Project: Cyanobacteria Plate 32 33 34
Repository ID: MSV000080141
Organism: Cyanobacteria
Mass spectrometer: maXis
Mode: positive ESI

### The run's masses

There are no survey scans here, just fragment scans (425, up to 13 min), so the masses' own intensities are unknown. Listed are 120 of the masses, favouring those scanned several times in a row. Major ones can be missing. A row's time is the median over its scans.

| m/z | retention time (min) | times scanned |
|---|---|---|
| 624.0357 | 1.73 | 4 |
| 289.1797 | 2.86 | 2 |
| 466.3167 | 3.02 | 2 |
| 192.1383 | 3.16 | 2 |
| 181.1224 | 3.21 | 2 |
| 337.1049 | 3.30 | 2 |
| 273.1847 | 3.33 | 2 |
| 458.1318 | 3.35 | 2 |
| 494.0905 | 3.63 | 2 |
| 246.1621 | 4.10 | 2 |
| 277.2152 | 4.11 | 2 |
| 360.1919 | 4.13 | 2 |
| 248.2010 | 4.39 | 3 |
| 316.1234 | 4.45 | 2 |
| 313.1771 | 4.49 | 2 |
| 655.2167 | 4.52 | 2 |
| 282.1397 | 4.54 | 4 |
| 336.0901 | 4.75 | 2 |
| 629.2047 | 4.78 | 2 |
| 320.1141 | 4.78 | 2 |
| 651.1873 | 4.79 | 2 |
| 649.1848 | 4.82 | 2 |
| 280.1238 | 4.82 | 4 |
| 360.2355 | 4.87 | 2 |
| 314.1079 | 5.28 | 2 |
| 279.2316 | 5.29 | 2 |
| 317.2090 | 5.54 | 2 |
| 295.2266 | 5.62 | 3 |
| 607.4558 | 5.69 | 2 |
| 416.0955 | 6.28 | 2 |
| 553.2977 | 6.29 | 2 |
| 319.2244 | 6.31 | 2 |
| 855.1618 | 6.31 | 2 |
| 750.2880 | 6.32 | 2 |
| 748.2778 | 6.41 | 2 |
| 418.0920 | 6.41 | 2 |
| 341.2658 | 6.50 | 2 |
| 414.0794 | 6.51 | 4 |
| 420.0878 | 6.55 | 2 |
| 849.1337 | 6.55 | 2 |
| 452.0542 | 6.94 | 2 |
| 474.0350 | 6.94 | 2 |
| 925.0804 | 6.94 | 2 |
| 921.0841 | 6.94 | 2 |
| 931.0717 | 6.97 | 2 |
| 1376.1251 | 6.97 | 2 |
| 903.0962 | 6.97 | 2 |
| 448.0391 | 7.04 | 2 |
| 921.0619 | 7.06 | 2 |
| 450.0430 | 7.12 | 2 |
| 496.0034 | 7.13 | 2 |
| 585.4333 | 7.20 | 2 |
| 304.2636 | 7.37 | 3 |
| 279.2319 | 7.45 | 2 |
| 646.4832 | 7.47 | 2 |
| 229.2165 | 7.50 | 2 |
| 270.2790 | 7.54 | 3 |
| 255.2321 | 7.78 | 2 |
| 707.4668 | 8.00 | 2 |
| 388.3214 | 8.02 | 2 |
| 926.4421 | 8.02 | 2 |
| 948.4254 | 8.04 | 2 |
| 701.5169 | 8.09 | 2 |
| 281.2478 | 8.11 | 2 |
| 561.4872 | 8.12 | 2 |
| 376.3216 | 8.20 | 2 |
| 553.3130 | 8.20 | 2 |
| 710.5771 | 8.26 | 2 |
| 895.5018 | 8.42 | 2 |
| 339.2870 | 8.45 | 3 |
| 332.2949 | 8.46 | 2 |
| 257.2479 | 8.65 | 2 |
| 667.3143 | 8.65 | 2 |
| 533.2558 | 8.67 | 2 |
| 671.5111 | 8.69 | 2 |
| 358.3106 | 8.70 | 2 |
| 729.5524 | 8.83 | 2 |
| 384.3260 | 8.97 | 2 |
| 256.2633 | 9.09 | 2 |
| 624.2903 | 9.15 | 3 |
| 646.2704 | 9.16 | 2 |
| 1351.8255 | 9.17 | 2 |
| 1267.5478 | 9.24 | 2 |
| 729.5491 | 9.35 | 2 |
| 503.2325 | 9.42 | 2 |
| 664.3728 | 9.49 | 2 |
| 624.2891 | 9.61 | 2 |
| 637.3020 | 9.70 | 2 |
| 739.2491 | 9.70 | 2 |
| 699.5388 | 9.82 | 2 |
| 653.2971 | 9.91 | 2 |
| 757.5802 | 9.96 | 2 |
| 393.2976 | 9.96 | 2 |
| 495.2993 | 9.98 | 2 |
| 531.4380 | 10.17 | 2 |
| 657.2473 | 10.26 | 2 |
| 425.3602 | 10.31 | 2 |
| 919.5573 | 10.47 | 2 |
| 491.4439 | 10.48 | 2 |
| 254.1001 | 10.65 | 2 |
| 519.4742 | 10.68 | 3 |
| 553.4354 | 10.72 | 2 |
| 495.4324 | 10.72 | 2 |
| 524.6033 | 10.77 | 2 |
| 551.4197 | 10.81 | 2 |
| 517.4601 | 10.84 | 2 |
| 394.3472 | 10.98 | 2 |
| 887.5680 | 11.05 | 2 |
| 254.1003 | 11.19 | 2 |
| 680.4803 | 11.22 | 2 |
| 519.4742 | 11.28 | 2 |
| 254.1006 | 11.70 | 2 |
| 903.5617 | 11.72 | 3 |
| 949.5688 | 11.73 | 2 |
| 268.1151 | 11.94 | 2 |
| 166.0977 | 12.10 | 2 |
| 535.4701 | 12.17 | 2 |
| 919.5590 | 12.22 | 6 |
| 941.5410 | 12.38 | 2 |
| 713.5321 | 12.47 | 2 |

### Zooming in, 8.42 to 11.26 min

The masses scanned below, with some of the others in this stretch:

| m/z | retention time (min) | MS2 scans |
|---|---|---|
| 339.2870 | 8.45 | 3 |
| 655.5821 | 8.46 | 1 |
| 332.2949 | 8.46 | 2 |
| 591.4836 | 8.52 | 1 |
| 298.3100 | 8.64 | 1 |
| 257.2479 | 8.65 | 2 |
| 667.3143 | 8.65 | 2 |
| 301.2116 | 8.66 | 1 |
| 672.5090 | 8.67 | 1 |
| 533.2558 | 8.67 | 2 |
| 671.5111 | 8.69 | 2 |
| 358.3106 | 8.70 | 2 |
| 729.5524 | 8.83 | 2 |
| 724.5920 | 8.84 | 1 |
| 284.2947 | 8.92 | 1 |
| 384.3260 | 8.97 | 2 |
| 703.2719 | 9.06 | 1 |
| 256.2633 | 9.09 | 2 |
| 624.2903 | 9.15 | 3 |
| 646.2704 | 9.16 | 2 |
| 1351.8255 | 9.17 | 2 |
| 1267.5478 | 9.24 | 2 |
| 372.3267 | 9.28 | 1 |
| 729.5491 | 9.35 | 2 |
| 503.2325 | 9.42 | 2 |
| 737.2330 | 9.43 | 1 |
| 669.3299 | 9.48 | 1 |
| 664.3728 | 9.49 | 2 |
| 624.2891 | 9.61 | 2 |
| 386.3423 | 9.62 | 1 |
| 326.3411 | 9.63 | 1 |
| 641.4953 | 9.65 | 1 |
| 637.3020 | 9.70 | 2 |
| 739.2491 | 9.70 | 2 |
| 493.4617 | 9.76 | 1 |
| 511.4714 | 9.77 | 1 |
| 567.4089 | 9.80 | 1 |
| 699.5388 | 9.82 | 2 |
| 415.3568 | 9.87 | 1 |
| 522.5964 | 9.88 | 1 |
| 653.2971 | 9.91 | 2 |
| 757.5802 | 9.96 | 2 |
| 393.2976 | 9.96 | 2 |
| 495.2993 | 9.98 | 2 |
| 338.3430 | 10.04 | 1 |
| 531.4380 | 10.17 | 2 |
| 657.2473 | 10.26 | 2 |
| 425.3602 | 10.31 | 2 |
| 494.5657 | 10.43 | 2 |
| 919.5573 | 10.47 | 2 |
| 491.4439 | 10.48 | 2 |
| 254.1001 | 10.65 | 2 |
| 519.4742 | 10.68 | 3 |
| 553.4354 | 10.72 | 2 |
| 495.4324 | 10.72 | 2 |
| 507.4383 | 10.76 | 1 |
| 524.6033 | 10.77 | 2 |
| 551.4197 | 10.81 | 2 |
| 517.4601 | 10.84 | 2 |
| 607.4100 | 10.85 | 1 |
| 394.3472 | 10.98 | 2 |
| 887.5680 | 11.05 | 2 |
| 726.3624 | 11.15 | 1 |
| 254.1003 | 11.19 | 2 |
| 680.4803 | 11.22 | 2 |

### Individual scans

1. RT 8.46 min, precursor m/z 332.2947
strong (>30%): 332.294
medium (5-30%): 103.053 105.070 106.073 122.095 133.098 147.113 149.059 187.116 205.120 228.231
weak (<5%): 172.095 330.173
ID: Ion formula C22H38NO+; adduct and structure open. A better scan would help confirm this.

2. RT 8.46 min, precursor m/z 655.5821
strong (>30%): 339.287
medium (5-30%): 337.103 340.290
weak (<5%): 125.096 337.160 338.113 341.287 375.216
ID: Ion formula C38H80NaO6+; adduct and structure open. Estimated probability 0.91.

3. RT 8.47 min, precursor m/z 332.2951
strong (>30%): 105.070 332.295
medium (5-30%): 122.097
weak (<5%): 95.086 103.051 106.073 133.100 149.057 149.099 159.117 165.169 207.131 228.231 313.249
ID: C22H38NO+; most likely C22H37NO as [M+H]+. No structure assigned. Estimated probability 0.98. Class: Fatty Acyls.
Fragment ions:
  105.070 C8H9+
  122.097 C8H12N+
  159.117 C12H15+
  332.295 precursor

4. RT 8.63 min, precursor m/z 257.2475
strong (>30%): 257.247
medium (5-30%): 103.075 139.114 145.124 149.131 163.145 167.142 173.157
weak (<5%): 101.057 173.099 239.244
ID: C16H33O2+; most likely C16H32O2 as [M+H]+. No structure assigned.

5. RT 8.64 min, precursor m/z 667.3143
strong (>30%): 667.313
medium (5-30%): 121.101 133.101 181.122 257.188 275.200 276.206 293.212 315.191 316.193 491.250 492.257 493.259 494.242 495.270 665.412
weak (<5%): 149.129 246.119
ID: Low-mass fragments fit 133.101 C10H13+, 121.101 C9H13+. Candidate ion formulas, none certain: C41H44N2NaO5+, score 0.36.

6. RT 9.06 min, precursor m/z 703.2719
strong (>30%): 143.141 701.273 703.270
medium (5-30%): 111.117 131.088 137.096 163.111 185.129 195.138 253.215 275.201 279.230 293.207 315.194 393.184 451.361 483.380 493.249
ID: Low-mass fragments fit 111.117 C8H15+.

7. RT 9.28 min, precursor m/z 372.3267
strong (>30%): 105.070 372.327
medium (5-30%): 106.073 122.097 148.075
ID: C25H42NO+; most likely C25H41NO as [M+H]+. No structure assigned. Estimated probability 0.95. Class: Benzene and substituted derivatives.
Fragment ions:
  105.070 C8H9+
  122.097 C8H12N+
  148.075 C9H10NO+
  372.327 precursor

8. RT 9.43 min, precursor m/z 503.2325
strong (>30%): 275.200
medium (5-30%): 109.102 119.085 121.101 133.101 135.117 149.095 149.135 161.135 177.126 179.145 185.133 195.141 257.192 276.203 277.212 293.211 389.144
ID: Low-mass fragments fit 135.117 C10H15+, 133.101 C10H13+, 121.101 C9H13+, 119.085 C9H11+, 109.102 C8H13+.

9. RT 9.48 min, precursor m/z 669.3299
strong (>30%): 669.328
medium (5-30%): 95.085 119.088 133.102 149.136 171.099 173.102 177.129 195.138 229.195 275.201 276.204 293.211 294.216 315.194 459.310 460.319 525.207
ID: Low-mass fragments fit 173.102 C6H13N4O2+, 133.102 C10H13+, 95.085 C7H11+.

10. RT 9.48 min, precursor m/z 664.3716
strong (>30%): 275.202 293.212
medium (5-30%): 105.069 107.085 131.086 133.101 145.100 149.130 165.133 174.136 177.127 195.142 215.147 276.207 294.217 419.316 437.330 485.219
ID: Low-mass fragments fit 133.101 C10H13+, 131.086 C10H11+, 107.085 C8H11+, 105.069 C8H9+.

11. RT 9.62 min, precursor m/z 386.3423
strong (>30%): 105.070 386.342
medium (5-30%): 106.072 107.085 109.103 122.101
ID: Ion formula C26H44NO+; adduct and structure open. Estimated probability 0.99.
Fragment ions:
  105.070 C8H9+
  107.085 C8H11+
  386.342 precursor

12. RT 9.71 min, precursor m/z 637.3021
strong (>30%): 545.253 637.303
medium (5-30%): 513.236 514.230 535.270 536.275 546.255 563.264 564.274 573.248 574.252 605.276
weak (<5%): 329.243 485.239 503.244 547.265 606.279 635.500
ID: C37H41N4O6+; most likely C37H40N4O6 as [M+H]+. No structure assigned. Estimated probability 0.92. Class: Tetrapyrroles and derivatives.
Fragment ions:
  485.239 C25H33N4O6+
  513.236 C31H33N2O5+
  535.270 C33H35N4O3+
  545.253 C34H33N4O3+ loss of C3H8O3
  563.264 C34H35N4O4+ loss of C3H6O2
  564.274 C36H38NO5+ loss of CH3N3O
  573.248 C35H33N4O4+
  605.276 C36H37N4O5+ loss of CH4O
  637.303 precursor
Possible structures for C37H40N4O6 [M+H]+ (probability):
  33% C=Cc1c(C)c2cc3[nH]c(cc4nc(c(CC(=O)OC)c5nc(cc1[nH]2)C(C)=C5C(=O)OC)C(CCC(=O)OC)C4C)c(C)c3C=C
  3% C=Cc1cc2cc3[nH]c(cc4nc(cc5nc(cc1[nH]2)C(C)=C5CCC(=O)OC)C(CCC(=O)OC)=C4C)c(C)c3CCC(=O)OC
  64% other

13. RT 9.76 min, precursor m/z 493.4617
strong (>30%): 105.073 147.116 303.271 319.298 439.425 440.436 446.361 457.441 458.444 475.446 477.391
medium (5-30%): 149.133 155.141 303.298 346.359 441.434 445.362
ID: Best ion formula, uncertain: C32H61O3+.

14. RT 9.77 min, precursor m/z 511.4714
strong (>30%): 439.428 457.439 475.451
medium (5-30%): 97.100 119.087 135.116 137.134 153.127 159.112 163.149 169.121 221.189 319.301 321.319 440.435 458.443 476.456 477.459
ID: Best ion formula, uncertain: C32H63O4+. Estimated probability 0.80. Class: Fatty Acyls.
Fragment ions:
  135.116 C10H15+
  153.127 C10H17O+
  163.149 C12H19+
  221.189 C15H25O+
  439.428 C32H55+
  457.439 C32H57O+ loss of 3 H2O
  475.451 C32H59O2+ loss of 2 H2O

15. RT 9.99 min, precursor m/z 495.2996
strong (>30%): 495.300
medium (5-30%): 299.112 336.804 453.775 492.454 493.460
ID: Best ion formula, uncertain: C33H39N2O2+. A better scan would help confirm this.

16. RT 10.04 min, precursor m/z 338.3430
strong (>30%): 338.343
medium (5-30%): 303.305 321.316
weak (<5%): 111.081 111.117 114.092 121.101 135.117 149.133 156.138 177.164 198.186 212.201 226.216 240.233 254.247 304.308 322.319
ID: [M+H]+ of FA 22:1 amide, C22H43NO. Estimated probability 0.96.
Fragment ions:
  111.081 C7H11O+
  111.117 C8H15+
  114.092 C6H12NO+
  121.101 C9H13+
  135.117 C10H15+
  149.133 C11H17+
  156.138 C9H18NO+
  177.164 C13H21+
  198.186 C12H24NO+
  212.201 C13H26NO+
  226.216 C14H28NO+
  240.233 C15H30NO+ loss of C7H14
  254.247 C16H32NO+ loss of C6H12
  303.305 C22H39+ loss of H2O + NH3
  321.316 C22H41O+ loss of NH3
  338.343 precursor

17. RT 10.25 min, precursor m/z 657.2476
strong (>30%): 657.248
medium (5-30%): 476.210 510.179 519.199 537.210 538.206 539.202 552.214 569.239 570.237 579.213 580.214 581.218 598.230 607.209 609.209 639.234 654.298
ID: Neutral losses: H2O to 639.234.

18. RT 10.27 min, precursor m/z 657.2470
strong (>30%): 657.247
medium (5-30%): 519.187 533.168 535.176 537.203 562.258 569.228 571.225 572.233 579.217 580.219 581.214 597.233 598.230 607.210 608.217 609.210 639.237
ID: Neutral losses: H2O to 639.237.

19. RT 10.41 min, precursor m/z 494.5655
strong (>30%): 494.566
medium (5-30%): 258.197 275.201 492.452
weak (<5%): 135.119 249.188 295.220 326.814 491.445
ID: Best ion formula, uncertain: C34H72N+. A better scan would help confirm this.

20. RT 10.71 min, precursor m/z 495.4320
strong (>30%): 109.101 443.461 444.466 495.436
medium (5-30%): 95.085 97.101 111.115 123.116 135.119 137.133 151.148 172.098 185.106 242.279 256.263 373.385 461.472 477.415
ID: Low-mass fragments fit 151.148 C11H19+, 137.133 C10H17+, 123.116 C9H15+, 109.101 C8H13+, 97.101 C7H13+.

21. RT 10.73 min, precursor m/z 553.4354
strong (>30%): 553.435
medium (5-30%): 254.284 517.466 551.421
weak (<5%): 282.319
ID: Best ion formula, uncertain: C35H57N2O3+.

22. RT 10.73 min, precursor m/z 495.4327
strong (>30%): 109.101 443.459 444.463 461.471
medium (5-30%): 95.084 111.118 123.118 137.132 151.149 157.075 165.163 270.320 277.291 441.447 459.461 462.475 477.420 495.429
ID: Neutral losses: H2O to 477.420. Low-mass fragments fit 165.163 C12H21+, 151.149 C11H19+, 137.132 C10H17+, 123.118 C9H15+, 111.118 C8H15+, 109.101 C8H13+.

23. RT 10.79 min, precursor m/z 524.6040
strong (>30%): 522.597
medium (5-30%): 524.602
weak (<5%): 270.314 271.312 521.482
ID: Reads as inorganic or metal-containing ion. Estimated probability 0.80.

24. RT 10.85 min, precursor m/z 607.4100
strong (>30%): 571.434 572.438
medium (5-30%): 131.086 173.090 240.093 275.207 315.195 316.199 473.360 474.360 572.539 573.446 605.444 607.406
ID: Neutral losses: HCl to 571.434. Low-mass fragments fit 131.086 C10H11+.

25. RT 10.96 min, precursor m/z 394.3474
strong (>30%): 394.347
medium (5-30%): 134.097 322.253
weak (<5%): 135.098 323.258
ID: Likely DODPA, CC(C)(C)CC(C)(C)c1ccc(Nc2ccc(C(C)(C)CC(C)(C)C)cc2)cc1 (C28H43N, [M+H]+). Estimated probability 0.71. Class: Benzene and substituted derivatives.
Fragment ions:
  134.097 C9H12N+
  322.253 C23H32N+ (*C(C)(C)c1ccc(Nc2ccc(C(C)(C)CC(C)(C)C)cc2)cc1)
  394.347 precursor
Possible structures for C28H43N [M+H]+ (probability):
  71% DODPA, CC(C)(C)CC(C)(C)c1ccc(Nc2ccc(C(C)(C)CC(C)(C)C)cc2)cc1
  12% CCCCCC(C)(C)c1ccc(Nc2ccc(C(C)(C)CCCCC)cc2)cc1
  4% CCC(C)(C)C(C)(C)c1ccc(Nc2ccc(C(C)(C)C(C)(C)CC)cc2)cc1
  13% other

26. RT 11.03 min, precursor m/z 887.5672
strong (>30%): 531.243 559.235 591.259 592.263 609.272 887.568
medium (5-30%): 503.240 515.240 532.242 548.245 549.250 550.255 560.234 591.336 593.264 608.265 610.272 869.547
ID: Best ion formula, uncertain: C55H75N4O6+. Estimated probability 0.81. Class: Tetrapyrroles and derivatives. A better scan would help confirm this.
Fragment ions:
  503.240 C31H35O6+
  515.240 C32H35O6+
  531.243 C33H31N4O3+
  532.242 C30H34N3O6+
  548.245 C35H34NO5+
  549.250 C33H33N4O4+
  559.235 C34H31N4O4+
  560.234 C35H32N2O5+•
  591.259 C35H35N4O5+
  591.336 C37H43N4O3+
  608.265 C35H36N4O6+•
  609.272 C35H37N4O6+
  887.568 precursor
Possible structures for C55H74N4O6 [M+H]+ (probability):
  15% Bacteriochlorophyll B, CC=C1c2cc3[nH]c4c(c3C)C(=O)C(C(=O)OC)c4c3nc(cc4[nH]c(cc(n2)C1C)c(C(C)=O)c4C)C(C)C3CCC(=O)OCC=C(C)CCCC(C)CCCC(C)CCCC(C)C
  85% other

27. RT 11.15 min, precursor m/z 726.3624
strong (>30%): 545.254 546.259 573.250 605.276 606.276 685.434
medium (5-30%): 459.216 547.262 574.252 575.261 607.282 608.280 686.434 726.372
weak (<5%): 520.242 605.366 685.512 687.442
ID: Candidate ion formulas, none certain: C43H52NO9+, score 0.08.

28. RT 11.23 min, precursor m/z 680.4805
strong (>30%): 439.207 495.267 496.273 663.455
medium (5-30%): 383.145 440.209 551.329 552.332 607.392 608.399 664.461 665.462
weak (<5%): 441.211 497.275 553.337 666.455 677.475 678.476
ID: Likely Tris(2,4-di-tert-butylphenyl)phosphate, CC(C)(C)c1ccc(OP(=O)(Oc2ccc(C(C)(C)C)cc2C(C)(C)C)Oc2ccc(C(C)(C)C)cc2C(C)(C)C)c(C(C)(C)C)c1 (C42H63O4P, [M+NH4]+). Estimated probability 0.84.
Fragment ions:
  495.267 C30H40O4P+
  551.329 C34H48O4P+
  607.392 C38H56O4P+ loss of C4H11N
  663.455 C42H64O4P+ loss of NH3
Possible structures for C42H63O4P [M+NH4]+ (probability):
  84% Tris(2,4-di-tert-butylphenyl)phosphate, CC(C)(C)c1ccc(OP(=O)(Oc2ccc(C(C)(C)C)cc2C(C)(C)C)Oc2ccc(C(C)(C)C)cc2C(C)(C)C)c(C(C)(C)C)c1
  16% other

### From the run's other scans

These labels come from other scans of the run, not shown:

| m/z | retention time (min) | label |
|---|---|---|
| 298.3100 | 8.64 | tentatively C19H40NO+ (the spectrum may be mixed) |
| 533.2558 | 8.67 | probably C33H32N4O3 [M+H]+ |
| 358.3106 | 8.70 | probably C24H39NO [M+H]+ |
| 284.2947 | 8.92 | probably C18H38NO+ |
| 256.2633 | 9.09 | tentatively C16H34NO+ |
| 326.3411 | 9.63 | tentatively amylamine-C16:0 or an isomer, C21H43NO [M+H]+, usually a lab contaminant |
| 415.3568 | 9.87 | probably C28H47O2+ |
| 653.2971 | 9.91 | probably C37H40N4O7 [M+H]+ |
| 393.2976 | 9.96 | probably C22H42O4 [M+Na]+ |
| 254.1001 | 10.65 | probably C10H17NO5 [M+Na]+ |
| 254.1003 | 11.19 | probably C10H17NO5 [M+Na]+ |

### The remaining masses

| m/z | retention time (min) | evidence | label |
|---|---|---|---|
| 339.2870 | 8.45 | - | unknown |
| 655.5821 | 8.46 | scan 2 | C38H80NaO6+ |
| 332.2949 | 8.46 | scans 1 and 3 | probably C22H37NO [M+H]+ |
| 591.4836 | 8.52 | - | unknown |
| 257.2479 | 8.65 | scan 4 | probably C16H32O2 [M+H]+ |
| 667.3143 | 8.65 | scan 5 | unknown |
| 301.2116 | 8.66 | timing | probably [M+2Na-H]+ of the molecule that gives 257.2479 (C16H32O2) |
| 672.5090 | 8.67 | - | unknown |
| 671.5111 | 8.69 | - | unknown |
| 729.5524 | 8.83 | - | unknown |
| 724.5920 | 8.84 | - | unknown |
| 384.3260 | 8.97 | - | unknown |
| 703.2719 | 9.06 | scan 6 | unknown |
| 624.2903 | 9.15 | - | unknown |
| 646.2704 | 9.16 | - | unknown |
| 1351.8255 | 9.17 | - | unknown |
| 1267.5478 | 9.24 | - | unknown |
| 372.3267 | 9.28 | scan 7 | probably C25H41NO [M+H]+ |
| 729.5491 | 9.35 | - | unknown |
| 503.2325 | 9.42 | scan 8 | unknown |
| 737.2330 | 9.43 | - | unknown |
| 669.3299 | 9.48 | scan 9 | unknown |
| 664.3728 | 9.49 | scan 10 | unknown |
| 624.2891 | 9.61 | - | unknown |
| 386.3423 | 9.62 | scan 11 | C26H44NO+ |
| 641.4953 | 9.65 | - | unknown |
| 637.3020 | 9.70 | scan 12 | probably C37H40N4O6 [M+H]+ |
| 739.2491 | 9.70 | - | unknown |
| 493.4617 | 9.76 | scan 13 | tentatively C32H61O3+ |
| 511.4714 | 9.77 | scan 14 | tentatively C32H63O4+ |
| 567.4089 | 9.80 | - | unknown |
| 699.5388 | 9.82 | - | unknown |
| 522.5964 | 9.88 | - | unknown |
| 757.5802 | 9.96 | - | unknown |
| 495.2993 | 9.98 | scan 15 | tentatively C33H39N2O2+ |
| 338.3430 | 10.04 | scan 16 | FA 22:1 amide, C22H43NO [M+H]+, usually a lab contaminant |
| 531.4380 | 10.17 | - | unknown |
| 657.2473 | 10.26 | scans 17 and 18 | unknown |
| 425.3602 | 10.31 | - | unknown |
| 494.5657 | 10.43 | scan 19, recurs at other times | tentatively C34H72N+ (perhaps background, or a peak's tail) |
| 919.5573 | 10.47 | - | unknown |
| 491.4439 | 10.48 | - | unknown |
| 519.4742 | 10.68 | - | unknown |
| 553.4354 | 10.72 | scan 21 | tentatively C35H57N2O3+ |
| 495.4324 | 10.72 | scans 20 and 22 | unknown |
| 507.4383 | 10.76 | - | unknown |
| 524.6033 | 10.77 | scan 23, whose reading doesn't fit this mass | unknown |
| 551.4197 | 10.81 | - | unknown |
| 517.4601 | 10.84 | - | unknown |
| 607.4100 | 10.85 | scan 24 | unknown |
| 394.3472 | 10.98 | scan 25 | likely DODPA, C28H43N [M+H]+, usually a lab contaminant |
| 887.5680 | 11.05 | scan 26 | tentatively C55H75N4O6+ |
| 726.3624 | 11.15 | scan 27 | unknown |
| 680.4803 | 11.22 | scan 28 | likely Tris(2,4-di-tert-butylphenyl)phosphate, C42H63O4P [M+NH4]+, usually a lab contaminant |

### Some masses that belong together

- At 8.65 min, 2 masses probably come from one molecule, C16H32O2: 257.2479 [M+H]+ and 301.2116 [M+2Na-H]+.